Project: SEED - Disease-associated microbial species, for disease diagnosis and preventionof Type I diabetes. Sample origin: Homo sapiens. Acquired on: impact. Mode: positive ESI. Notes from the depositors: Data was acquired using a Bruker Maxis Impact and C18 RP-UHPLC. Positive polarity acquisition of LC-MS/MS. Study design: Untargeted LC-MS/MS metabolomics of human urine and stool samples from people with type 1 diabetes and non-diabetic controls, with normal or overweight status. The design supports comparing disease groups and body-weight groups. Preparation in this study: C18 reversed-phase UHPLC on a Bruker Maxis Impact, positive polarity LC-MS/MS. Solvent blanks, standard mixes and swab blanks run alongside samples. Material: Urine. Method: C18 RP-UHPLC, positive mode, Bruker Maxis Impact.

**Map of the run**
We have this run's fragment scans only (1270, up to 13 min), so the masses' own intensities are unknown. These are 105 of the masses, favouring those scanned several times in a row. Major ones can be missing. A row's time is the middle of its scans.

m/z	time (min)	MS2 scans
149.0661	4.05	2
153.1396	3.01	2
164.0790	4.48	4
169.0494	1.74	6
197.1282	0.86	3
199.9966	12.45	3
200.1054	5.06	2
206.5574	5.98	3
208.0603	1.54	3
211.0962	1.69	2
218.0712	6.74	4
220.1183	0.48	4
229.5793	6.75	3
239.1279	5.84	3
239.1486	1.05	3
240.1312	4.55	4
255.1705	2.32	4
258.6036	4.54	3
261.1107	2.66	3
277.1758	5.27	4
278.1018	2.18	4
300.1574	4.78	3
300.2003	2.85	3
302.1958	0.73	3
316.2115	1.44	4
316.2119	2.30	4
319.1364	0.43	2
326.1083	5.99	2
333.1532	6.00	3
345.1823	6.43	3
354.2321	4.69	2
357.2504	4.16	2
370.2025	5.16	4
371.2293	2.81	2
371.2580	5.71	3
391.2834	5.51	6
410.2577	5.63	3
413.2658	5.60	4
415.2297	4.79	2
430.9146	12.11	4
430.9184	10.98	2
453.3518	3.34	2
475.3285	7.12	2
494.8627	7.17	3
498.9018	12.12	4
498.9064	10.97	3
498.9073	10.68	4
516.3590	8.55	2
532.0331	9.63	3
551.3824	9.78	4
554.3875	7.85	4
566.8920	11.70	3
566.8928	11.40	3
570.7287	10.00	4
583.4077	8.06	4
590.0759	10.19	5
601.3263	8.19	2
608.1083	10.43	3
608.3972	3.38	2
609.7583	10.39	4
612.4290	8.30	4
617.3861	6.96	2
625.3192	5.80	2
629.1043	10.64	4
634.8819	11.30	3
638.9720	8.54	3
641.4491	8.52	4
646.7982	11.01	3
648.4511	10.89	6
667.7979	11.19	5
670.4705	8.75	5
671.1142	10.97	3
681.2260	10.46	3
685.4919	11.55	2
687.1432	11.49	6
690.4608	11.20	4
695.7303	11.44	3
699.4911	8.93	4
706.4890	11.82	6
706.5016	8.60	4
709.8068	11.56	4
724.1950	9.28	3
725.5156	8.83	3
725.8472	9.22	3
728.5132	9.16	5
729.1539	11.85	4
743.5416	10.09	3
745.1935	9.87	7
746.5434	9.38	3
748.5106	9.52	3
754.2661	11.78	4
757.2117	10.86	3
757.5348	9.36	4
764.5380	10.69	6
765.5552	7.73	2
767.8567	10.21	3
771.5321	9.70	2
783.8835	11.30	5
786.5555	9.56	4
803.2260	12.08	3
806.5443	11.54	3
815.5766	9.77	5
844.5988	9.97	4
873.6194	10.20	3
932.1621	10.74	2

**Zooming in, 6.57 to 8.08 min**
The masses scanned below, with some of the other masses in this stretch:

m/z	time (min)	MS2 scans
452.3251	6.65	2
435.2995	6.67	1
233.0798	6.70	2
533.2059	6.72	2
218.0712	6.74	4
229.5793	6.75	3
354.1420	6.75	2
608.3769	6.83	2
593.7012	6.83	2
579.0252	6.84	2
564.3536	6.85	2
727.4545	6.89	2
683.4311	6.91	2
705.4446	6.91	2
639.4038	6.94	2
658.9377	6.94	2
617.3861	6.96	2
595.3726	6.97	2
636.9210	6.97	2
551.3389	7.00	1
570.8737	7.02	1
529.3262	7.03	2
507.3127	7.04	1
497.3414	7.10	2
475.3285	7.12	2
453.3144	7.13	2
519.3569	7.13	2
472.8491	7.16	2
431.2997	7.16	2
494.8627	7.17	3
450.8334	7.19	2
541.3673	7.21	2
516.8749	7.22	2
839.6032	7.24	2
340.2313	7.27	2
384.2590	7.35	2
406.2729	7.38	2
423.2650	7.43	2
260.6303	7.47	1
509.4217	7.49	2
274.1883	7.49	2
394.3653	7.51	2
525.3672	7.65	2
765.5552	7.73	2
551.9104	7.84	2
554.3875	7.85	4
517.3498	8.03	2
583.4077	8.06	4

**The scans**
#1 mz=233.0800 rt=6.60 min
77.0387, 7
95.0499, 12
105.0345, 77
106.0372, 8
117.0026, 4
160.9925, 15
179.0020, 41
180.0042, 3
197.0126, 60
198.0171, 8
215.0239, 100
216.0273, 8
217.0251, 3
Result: Composition C11H14NaO4+; not identified further. Another ion of the same compound would help confirm this. Some main peaks are unassigned, so the spectrum may be mixed.

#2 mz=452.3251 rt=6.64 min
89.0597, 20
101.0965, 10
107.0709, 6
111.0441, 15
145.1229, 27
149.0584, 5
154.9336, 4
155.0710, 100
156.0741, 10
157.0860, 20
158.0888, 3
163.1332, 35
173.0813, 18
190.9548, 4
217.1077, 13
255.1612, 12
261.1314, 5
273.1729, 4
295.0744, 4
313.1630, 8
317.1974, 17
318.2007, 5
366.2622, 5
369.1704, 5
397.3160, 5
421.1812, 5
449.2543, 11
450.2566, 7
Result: Tentatively Bis[2-(2-butoxyethoxy)ethyl] hexandioate, CCCCOCCOCCOC(=O)CCCCC(=O)OCCOCCOCCCC (C22H42O8, [M+NH4]+).
Possible structures for C22H42O8 [M+NH4]+ (probability):
- 0.65 Bis[2-(2-butoxyethoxy)ethyl] hexandioate, CCCCOCCOCCOC(=O)CCCCC(=O)OCCOCCOCCCC
- 0.05 bis[2-[2-(2-methylpropoxy)ethoxy]ethyl] hexanedioate, CC(C)COCCOCCOC(=O)CCCCC(=O)OCCOCCOCC(C)C
- 0.30 something else
Fragment ions:
- 366.2622 = C21H36NO4+
- 217.1077 = C10H17O5+
- 173.0813 = C8H13O4+
- 163.1332 = C8H19O3+
- 157.0860 = C8H13O3+
- 155.0710 = C8H11O3+
- 149.0584 = C9H9O2+
- 145.1229 = C8H17O2+
- 111.0441 = C6H7O2+
- 107.0709 = C4H11O3+
- 101.0965 = C6H13O+
- 89.0597 = C4H9O2+

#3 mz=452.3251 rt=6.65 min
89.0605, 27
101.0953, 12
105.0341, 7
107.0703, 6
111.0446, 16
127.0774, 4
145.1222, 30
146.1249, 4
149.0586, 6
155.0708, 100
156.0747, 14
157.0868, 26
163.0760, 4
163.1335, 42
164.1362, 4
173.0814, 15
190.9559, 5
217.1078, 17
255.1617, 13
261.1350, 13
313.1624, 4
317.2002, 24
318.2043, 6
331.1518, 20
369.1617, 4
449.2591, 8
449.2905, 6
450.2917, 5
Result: Tentatively Bis[2-(2-butoxyethoxy)ethyl] hexandioate, CCCCOCCOCCOC(=O)CCCCC(=O)OCCOCCOCCCC (C22H42O8, [M+NH4]+).
Possible structures for C22H42O8 [M+NH4]+ (probability):
- 0.63 Bis[2-(2-butoxyethoxy)ethyl] hexandioate, CCCCOCCOCCOC(=O)CCCCC(=O)OCCOCCOCCCC
- 0.07 bis[2-[2-(2-methylpropoxy)ethoxy]ethyl] hexanedioate, CC(C)COCCOCCOC(=O)CCCCC(=O)OCCOCCOCC(C)C
- 0.04 bis[2-(2-butoxyethoxy)ethyl] 2-propylpropanedioate, CCCCOCCOCCOC(=O)C(CCC)C(=O)OCCOCCOCCCC
- 0.26 something else
Fragment ions:
- 217.1078 = C10H17O5+
- 173.0814 = C8H13O4+
- 163.1335 = C8H19O3+
- 163.0760 = C10H11O2+
- 157.0868 = C8H13O3+
- 155.0708 = C8H11O3+
- 149.0586 = C9H9O2+
- 145.1222 = C8H17O2+
- 111.0446 = C6H7O2+
- 107.0703 = C4H11O3+
- 105.0341 = C7H5O+
- 101.0953 = C6H13O+
- 89.0605 = C4H9O2+

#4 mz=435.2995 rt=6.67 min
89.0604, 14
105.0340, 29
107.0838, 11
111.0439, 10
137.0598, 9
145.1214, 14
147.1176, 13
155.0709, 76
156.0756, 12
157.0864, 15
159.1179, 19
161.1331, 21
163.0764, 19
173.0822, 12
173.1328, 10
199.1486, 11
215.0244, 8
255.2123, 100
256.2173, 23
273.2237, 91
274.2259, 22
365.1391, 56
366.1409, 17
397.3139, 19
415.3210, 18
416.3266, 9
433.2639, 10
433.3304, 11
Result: Likely Bis[2-(2-butoxyethoxy)ethyl] hexandioate, CCCCOCCOCCOC(=O)CCCCC(=O)OCCOCCOCCCC or a close isomer (C22H42O8, [M+H]+).
Possible structures for C22H42O8 [M+H]+ (probability):
- 0.35 Bis[2-(2-butoxyethoxy)ethyl] hexandioate, CCCCOCCOCCOC(=O)CCCCC(=O)OCCOCCOCCCC
- 0.06 bis[2-[2-(2-methylpropoxy)ethoxy]ethyl] hexanedioate, CC(C)COCCOCCOC(=O)CCCCC(=O)OCCOCCOCC(C)C
- 0.04 bis[2-(2-butoxyethoxy)ethyl] 2-methylpentanedioate, CCCCOCCOCCOC(=O)CCC(C)C(=O)OCCOCCOCCCC
- 0.55 something else
Fragment ions:
- 273.2237 = C19H29O+
- 255.2123 = C19H27+
- 199.1486 = C15H19+
- 173.1328 = C13H17+
- 173.0822 = C8H13O4+
- 163.0764 = C10H11O2+
- 161.1331 = C12H17+
- 159.1179 = C12H15+
- 157.0864 = C8H13O3+
- 155.0709 = C8H11O3+
- 147.1176 = C11H15+
- 145.1214 = C8H17O2+
- 137.0598 = C8H9O2+
- 111.0439 = C6H7O2+
- 107.0838 = C8H11+
- 105.0340 = C7H5O+
- 89.0604 = C4H9O2+

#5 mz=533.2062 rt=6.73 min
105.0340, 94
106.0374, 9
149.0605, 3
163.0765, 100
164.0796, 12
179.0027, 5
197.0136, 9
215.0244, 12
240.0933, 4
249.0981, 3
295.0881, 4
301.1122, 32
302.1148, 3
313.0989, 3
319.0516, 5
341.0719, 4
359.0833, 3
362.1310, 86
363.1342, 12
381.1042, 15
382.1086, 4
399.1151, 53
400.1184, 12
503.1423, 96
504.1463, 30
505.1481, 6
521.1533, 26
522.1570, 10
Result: Best ion formula, uncertain: C26H26FN8O4+. This spectrum alone may not be enough to confirm it.
Possible structures for C26H25FN8O4 [M+H]+ (probability):
- 0.43 C#CCN(Cc1cc2c(=O)[nH]c(C)nc2cc1C)c1ccc(C(=O)NC(CCc2nn[nH]n2)C(=O)O)c(F)c1
- 0.57 something else
Fragment ions:
- 240.0933 = C14H11FN3+

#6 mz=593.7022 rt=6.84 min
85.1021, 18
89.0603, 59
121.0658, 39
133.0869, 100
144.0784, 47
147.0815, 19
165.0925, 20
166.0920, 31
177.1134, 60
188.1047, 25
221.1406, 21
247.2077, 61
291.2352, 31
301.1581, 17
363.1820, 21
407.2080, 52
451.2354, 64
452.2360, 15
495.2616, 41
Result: By mass alone: 89.0603 C4H9O2+, 85.1021 C6H13+. Possible markers: 89.0603 (polyethylene glycol unit).

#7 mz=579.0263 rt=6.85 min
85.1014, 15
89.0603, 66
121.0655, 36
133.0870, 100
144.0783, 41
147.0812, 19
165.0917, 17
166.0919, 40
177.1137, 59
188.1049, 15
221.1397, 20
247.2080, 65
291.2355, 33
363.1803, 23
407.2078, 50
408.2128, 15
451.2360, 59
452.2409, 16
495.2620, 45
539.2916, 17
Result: By mass alone: 89.0603 C4H9O2+, 85.1014 C6H13+. Possible markers: 89.0603 (polyethylene glycol unit).

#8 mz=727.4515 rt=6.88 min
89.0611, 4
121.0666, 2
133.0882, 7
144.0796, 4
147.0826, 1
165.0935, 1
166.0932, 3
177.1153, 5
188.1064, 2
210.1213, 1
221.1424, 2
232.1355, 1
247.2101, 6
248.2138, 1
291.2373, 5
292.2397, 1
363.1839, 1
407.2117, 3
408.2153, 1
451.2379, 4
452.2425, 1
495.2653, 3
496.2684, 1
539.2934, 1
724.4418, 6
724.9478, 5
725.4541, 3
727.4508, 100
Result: By mass alone: 89.0611 C4H9O2+. Possible markers: 89.0611 (polyethylene glycol unit).

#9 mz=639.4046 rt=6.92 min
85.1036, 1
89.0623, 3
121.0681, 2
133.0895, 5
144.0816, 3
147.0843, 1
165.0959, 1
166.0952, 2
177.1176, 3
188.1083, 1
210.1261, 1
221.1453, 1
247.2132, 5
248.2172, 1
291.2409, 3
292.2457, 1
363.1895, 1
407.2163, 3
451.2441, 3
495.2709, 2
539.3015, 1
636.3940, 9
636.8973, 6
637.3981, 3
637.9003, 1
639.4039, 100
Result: Best ion formula, uncertain: C33H60NaO10+. Another ion of the same compound would help confirm this.

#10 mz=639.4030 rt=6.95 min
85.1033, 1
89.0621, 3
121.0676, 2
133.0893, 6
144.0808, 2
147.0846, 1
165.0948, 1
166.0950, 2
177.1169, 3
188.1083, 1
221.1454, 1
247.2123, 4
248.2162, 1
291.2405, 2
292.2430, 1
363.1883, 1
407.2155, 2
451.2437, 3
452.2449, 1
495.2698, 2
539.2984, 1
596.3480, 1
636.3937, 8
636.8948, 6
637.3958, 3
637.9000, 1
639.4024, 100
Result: Best ion formula, uncertain: C33H60NaO10+. Another ion of the same compound would help confirm this.

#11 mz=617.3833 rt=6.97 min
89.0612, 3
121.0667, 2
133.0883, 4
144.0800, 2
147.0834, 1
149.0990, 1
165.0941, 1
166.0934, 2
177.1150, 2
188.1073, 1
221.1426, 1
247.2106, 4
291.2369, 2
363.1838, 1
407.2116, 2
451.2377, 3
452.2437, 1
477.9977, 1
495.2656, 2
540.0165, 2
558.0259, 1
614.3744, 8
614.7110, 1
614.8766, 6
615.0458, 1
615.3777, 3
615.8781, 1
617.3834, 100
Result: By mass alone: 89.0612 C4H9O2+. Possible markers: 89.0612 (polyethylene glycol unit).

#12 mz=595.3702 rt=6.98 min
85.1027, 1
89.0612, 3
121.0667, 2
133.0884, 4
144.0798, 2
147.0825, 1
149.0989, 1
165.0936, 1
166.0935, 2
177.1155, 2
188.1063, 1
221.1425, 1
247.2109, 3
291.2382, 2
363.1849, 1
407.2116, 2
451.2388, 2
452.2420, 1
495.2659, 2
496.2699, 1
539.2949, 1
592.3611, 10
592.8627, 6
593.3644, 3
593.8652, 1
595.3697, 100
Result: By mass alone: 89.0612 C4H9O2+, 85.1027 C6H13+. Possible markers: 89.0612 (polyethylene glycol unit).

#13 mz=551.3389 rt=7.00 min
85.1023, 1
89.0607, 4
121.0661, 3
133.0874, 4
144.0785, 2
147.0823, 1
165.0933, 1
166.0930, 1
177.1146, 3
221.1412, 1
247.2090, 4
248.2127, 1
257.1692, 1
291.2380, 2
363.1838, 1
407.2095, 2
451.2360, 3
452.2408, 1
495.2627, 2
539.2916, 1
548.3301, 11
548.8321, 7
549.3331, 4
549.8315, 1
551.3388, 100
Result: By mass alone: 89.0607 C4H9O2+, 85.1023 C6H13+. Possible markers: 89.0607 (polyethylene glycol unit).

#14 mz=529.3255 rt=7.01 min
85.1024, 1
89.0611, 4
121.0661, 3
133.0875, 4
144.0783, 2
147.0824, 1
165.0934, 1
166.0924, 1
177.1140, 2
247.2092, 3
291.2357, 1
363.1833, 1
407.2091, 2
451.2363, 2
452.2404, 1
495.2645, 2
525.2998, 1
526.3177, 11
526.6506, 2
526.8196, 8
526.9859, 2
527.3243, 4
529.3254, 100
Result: Best ion formula, uncertain: C26H51NaO7P+. Another ion of the same compound would help confirm this.

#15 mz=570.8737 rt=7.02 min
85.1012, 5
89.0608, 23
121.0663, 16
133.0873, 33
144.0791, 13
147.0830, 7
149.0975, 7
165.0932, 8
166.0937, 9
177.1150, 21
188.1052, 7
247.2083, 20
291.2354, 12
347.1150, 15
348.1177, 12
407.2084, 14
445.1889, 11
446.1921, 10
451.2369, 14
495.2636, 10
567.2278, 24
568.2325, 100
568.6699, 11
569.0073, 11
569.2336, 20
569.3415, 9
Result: By mass alone: 89.0608 C4H9O2+, 85.1012 C6H13+. Possible markers: 89.0608 (polyethylene glycol unit).

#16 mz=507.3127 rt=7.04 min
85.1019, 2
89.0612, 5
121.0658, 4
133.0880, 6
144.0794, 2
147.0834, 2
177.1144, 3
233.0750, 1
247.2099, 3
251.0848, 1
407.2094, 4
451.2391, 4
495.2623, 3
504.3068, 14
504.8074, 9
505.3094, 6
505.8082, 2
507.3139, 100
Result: By mass alone: 89.0612 C4H9O2+, 85.1019 C6H13+. Possible markers: 89.0612 (polyethylene glycol unit).

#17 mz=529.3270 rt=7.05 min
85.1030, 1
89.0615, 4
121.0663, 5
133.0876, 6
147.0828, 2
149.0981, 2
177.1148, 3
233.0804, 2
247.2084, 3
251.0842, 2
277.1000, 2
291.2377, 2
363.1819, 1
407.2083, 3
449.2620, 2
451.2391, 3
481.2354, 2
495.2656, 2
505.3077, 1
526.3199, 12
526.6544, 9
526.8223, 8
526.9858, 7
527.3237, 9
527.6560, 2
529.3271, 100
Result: Composition C26H51NaO7P+; not identified further. Another ion of the same compound would help confirm this.

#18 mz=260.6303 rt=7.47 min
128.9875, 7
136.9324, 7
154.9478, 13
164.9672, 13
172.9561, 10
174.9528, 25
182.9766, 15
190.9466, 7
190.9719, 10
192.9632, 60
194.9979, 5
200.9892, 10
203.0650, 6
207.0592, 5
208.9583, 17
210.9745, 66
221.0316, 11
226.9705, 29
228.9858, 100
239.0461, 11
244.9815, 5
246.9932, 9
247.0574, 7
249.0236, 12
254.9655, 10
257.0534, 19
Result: Likely inorganic or metal-containing ion.

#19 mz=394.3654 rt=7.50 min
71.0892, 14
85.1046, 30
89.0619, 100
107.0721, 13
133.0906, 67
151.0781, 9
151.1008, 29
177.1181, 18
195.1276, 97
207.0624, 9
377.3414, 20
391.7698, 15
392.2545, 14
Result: Best ion formula, uncertain: C23H49NNaO2+. Another ion of the same compound would help confirm this. Some main peaks are unassigned, so the spectrum may be mixed.

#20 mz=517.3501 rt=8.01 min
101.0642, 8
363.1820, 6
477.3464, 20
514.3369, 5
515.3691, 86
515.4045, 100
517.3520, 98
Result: Best ion formula, uncertain: C29H50NaO6+. Another ion of the same compound would help confirm this. Some main peaks are unassigned, so the spectrum may be mixed.

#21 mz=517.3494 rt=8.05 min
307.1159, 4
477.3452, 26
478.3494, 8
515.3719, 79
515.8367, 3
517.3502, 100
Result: Best ion formula, uncertain: C29H50NaO6+. Another ion of the same compound would help confirm this.

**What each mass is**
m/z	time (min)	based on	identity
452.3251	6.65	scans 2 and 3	tentatively Bis[2-(2-butoxyethoxy)ethyl] hexandioate, C22H42O8 [M+NH4]+, usually a lab contaminant
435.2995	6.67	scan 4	likely Bis[2-(2-butoxyethoxy)ethyl] hexandioate or an isomer, C22H42O8 [M+H]+, usually a lab contaminant
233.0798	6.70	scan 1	probably C11H14NaO4+ (the spectrum may be mixed)
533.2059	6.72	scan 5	tentatively C26H26FN8O4+
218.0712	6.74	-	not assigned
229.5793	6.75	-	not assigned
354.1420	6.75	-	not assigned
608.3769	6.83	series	likely a PEG-type polymer or detergent, one of a series 44.026 Da apart in neutral mass
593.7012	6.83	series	likely a PEG-type polymer or detergent, one of a series 44.026 Da apart in neutral mass
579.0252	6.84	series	likely a PEG-type polymer or detergent, one of a series 44.026 Da apart in neutral mass
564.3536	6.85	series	likely a PEG-type polymer or detergent, one of a series 44.026 Da apart in neutral mass
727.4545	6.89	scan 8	not assigned
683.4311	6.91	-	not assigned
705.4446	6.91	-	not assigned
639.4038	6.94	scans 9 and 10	tentatively C33H60NaO10+
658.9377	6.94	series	likely a PEG-type polymer or detergent, one of a series 44.026 Da apart in neutral mass
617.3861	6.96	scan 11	not assigned
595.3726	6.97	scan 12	not assigned
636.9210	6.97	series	likely a PEG-type polymer or detergent, one of a series 44.026 Da apart in neutral mass
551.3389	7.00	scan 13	not assigned
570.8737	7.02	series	likely a PEG-type polymer or detergent, one of a series 44.026 Da apart in neutral mass
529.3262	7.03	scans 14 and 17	tentatively C26H51NaO7P+
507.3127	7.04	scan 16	not assigned
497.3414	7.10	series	likely a PEG-type polymer or detergent, one of a series 44.026 Da apart in neutral mass
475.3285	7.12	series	likely a PEG-type polymer or detergent, one of a series 44.026 Da apart in neutral mass
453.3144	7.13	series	likely a PEG-type polymer or detergent, one of a series 44.026 Da apart in neutral mass
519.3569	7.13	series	likely a PEG-type polymer or detergent, one of a series 44.026 Da apart in neutral mass
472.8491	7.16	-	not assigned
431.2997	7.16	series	likely a PEG-type polymer or detergent, one of a series 44.026 Da apart in neutral mass
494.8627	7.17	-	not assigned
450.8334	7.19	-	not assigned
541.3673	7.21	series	likely a PEG-type polymer or detergent, one of a series 44.026 Da apart in neutral mass
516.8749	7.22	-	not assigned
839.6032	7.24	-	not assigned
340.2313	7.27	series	likely a PEG-type polymer or detergent, one of a series 44.026 Da apart in neutral mass
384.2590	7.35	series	likely a PEG-type polymer or detergent, one of a series 44.026 Da apart in neutral mass
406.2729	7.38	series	likely a PEG-type polymer or detergent, one of a series 44.026 Da apart in neutral mass
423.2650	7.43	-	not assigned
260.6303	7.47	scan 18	probably an inorganic or metal-containing ion
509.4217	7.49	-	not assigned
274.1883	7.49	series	likely a PEG-type polymer or detergent, one of a series 44.026 Da apart in neutral mass
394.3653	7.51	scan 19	tentatively C23H49NNaO2+ (the spectrum may be mixed)
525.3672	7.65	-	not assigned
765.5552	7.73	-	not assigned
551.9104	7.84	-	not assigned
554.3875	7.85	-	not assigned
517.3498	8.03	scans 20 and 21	tentatively C29H50NaO6+ (the spectrum may be mixed)
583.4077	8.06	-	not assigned